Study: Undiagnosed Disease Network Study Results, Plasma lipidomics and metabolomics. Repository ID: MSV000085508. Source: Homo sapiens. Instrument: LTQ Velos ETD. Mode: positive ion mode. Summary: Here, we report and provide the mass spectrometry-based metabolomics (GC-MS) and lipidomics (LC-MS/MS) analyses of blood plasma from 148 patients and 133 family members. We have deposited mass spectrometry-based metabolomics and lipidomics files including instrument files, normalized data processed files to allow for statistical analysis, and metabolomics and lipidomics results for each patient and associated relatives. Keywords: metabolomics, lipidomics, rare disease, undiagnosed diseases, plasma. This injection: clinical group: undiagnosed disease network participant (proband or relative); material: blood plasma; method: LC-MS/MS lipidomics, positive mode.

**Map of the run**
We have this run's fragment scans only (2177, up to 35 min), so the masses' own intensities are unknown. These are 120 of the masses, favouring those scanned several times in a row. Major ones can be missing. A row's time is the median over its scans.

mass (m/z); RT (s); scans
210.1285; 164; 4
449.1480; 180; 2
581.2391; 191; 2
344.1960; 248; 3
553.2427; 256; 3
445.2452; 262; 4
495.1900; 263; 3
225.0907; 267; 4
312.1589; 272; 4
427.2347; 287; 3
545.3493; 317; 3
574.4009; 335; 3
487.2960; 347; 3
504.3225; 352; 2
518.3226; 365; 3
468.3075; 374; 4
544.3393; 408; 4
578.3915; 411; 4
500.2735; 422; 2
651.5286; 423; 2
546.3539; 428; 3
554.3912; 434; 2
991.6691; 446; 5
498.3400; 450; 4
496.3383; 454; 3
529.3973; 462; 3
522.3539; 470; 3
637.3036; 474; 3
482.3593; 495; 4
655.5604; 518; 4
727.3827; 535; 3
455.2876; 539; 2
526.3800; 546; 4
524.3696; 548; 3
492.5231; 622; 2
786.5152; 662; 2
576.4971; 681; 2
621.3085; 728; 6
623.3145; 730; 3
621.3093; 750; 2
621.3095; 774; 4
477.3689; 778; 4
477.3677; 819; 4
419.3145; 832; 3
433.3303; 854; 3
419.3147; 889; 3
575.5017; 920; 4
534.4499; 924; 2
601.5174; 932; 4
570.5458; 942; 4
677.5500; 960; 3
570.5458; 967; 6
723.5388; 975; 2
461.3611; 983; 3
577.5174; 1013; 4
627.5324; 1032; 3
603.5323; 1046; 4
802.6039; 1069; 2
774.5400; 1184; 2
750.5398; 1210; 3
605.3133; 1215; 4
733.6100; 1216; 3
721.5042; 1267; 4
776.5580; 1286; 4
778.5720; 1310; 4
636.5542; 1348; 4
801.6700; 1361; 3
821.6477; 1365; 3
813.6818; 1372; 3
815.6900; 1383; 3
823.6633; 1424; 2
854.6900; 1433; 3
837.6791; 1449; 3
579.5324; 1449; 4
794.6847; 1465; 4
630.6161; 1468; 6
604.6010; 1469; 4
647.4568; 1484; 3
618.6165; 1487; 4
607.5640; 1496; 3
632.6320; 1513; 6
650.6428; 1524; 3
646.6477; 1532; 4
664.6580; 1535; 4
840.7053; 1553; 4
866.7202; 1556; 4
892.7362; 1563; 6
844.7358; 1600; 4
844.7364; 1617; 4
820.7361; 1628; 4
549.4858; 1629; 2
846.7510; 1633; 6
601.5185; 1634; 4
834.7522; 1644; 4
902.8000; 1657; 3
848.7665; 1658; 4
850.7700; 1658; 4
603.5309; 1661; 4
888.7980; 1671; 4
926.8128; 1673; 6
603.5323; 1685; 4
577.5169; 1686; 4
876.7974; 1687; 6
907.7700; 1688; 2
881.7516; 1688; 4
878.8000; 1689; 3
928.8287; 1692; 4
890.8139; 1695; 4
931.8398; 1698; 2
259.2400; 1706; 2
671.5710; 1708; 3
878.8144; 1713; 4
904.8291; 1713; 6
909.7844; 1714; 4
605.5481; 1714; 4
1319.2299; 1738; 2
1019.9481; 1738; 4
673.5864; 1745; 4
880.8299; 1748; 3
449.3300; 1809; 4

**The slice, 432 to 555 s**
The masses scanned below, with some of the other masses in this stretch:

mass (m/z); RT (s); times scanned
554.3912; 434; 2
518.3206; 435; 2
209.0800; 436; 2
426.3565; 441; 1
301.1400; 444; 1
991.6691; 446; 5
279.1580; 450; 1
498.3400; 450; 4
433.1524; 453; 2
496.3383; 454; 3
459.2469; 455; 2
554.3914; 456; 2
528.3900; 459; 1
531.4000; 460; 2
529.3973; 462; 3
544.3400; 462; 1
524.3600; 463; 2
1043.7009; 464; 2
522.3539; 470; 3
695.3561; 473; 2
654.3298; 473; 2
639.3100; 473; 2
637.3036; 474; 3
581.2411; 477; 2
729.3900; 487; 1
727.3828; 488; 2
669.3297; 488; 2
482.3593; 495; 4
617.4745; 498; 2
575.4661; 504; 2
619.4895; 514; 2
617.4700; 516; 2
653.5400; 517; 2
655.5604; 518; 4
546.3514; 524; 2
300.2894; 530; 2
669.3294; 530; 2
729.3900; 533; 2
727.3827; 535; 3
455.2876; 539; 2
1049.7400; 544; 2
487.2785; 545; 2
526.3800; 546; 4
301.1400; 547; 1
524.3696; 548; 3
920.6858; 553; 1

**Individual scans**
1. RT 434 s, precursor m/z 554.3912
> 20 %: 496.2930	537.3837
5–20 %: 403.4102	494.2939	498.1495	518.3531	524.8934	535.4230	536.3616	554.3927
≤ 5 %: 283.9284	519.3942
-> Ion formula probably C26H57N3O7P+. A better scan would help confirm this. Some main peaks are unassigned, so the spectrum may be mixed.

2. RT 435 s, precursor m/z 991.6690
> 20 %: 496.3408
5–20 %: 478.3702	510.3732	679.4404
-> A weak lead: LPC 16:0, C24H50NO7P, [2M+H]+. Another ion of the same compound would help confirm this.
Assigned peaks:
- 510.3732: C36H48NO+

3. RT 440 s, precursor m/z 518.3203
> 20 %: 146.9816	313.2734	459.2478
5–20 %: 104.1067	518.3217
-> A weak lead: LPC 16:0, C24H50NO7P, [M+Na]+.
Assigned peaks:
- 104.1067: C5H14NO+
- 146.9816: C2H5NaO4P+
- 313.2734: C19H37O3+
- 459.2478: C21H41NaO7P+ loss of C3H9N
- 518.3217: C24H50NNaO7P+ (precursor)

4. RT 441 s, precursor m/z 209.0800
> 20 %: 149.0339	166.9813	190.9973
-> Ion formula probably C11H13O4+. A better scan would help confirm this. Some main peaks are unassigned, so the spectrum may be mixed.

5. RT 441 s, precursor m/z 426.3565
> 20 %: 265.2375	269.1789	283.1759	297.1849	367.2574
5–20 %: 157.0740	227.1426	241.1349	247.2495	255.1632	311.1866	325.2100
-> The ion is C25H48NO4+. A better scan would help confirm this.

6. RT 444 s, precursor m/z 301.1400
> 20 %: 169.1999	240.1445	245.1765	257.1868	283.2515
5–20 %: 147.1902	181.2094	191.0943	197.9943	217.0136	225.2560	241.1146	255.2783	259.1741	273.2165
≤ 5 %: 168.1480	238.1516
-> The ion is C16H22NaO4+. Another ion of the same compound would help confirm this.

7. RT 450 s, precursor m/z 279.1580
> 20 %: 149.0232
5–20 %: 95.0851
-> [M+H]+ of C16H22O4; a weak lead is Dibutyl phthalate, CCCCOC(=O)c1ccccc1C(=O)OCCCC or something close to it. Likely class: Benzene and substituted derivatives.
Assigned peaks:
- 95.0851: C7H11+
- 149.0232: C8H5O3+

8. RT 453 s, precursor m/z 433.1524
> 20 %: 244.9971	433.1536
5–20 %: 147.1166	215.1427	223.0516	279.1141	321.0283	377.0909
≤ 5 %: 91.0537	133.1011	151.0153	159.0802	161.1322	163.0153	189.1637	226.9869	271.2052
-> Losses from the precursor: C4H8 to 377.0909. By mass alone: 161.1322 C12H17+, 147.1166 C11H15+. Ranked ion formulas (unconfirmed): C19H31O7P2+, score 0.27.

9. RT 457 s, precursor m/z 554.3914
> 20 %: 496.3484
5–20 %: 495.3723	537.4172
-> Ion formula probably C26H57N3O7P+. A better scan would help confirm this.
Assigned peaks:
- 496.3484: C23H51N3O6P+ loss of C3H6O

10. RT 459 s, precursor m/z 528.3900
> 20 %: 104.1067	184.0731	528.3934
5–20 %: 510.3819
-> Losses from the precursor: H2O to 510.3819. By mass alone: 104.1067 C5H14NO+. Ranked ion formulas (unconfirmed): C28H55N3O4P+, score 0.09.

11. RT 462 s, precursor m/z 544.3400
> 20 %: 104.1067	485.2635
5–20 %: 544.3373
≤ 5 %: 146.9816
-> Probably LPC 20:4, C28H50NO7P, as [M+H]+.
Assigned peaks:
- 104.1067: C5H14NO+
- 485.2635: C25H42O7P+ loss of C3H9N
- 544.3373: C28H51NO7P+ (precursor)

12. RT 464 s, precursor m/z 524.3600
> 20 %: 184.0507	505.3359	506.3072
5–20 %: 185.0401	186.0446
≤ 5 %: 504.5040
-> The ion is C26H53NO7P+. The selected precursor is its M+2 isotope peak.

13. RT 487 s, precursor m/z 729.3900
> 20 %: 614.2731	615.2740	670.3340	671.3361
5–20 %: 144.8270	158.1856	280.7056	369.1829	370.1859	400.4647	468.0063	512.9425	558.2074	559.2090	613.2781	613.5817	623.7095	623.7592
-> Ranked ion formulas (unconfirmed): C37H58N2NaO11+, score 0.16.

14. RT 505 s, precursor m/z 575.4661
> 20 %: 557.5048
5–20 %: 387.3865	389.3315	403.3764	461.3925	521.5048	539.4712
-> The ion is C36H63O5+. A better scan would help confirm this. Some main peaks are unassigned, so the spectrum may be mixed.

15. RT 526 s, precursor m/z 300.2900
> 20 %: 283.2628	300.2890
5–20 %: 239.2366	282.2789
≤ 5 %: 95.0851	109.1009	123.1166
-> Likely Palmitoylethanolamide, CCCCCCCCCCCCCCCC(=O)NCCO or a close isomer (C18H37NO2, [M+H]+). Likely class: Organonitrogen compounds.
Assigned peaks:
- 95.0851: C7H11+
- 109.1009: C8H13+
- 123.1166: C9H15+
- 239.2366: C16H31O+ loss of C2H7NO
- 282.2789: C18H36NO+ loss of H2O
- 283.2628: C18H35O2+ loss of NH3
- 300.2890: C18H38NO2+ (precursor)

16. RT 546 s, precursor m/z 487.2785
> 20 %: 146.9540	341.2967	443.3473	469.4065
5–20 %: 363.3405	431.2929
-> Ion formula probably C23H45NaO7P+. A better scan would help confirm this.

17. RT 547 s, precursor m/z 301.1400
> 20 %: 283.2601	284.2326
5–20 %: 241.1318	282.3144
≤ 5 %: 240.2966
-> Ion formula probably C16H22NaO4+. A better scan would help confirm this.

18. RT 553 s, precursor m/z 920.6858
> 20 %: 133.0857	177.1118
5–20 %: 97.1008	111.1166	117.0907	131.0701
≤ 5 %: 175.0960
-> C46H98NO16+; most likely C46H94O16 as [M+NH4]+. No structure assigned.
Assigned peaks:
- 97.1008: C7H13+
- 111.1166: C8H15+
- 117.0907: C6H13O2+
- 131.0701: C6H11O3+
- 133.0857: C6H13O3+
- 175.0960: C8H15O4+
- 177.1118: C8H17O4+
Structure candidates for C46H94O16 [M+NH4]+, most likely first:
- 45% CCCCCCCCCCCCCCCCOCCOCCOCCOCCOCCOCCOCCOCCOCCOCCOCCOCCOCCOCCOCCO
- 55% something else

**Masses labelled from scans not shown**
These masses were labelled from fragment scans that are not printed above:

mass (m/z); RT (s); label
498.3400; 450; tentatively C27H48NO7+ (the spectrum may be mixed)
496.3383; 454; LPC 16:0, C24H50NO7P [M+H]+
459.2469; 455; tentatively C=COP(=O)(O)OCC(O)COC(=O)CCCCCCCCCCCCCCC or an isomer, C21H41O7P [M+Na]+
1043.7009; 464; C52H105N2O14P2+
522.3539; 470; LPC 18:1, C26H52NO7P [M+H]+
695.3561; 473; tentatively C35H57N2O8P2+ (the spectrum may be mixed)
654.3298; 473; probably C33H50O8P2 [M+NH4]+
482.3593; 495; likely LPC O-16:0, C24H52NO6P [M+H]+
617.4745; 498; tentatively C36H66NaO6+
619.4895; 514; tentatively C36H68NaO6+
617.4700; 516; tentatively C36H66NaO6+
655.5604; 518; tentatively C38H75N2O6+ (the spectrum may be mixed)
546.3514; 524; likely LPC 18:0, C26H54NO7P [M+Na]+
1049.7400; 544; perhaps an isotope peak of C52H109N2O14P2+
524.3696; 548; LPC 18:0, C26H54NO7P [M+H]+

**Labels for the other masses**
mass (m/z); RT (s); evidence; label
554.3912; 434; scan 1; tentatively C26H57N3O7P+ (the spectrum may be mixed)
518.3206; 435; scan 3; tentatively LPC 16:0, C24H50NO7P [M+Na]+
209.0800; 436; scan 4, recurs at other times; tentatively C11H13O4+ (the spectrum may be mixed) (perhaps background, or a peak's tail)
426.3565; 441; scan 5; probably C25H48NO4+
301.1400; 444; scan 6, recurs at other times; probably C16H22NaO4+ (perhaps background, or a peak's tail)
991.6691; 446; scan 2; tentatively LPC 16:0, C24H50NO7P [2M+H]+
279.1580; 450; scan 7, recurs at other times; tentatively Dibutyl phthalate or an isomer, C16H22O4 [M+H]+, usually a lab contaminant (perhaps background, or a peak's tail)
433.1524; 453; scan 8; unlabelled
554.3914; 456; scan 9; tentatively C26H57N3O7P+
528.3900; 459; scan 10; unlabelled
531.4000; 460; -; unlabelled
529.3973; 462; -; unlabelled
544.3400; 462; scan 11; likely LPC 20:4, C28H50NO7P [M+H]+
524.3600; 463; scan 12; perhaps an isotope peak of C26H53NO7P+
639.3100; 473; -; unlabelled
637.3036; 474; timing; probably [M+H]+ of the molecule that gives 654.3298 (C33H50O8P2)
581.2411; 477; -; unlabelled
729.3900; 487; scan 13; unlabelled
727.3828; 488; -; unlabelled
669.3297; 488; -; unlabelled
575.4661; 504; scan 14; probably C36H63O5+ (the spectrum may be mixed)
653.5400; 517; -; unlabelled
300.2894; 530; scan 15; likely Palmitoylethanolamide or an isomer, C18H37NO2 [M+H]+
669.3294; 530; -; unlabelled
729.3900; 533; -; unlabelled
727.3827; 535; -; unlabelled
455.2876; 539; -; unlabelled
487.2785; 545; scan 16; tentatively C23H45NaO7P+
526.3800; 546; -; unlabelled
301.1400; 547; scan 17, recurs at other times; tentatively C16H22NaO4+ (perhaps background, or a peak's tail)
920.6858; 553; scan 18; probably C46H94O16 [M+NH4]+

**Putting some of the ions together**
- At 473 s, 2 masses probably come from one molecule, C33H50O8P2: 654.3298 [M+NH4]+ and 637.3036 [M+H]+.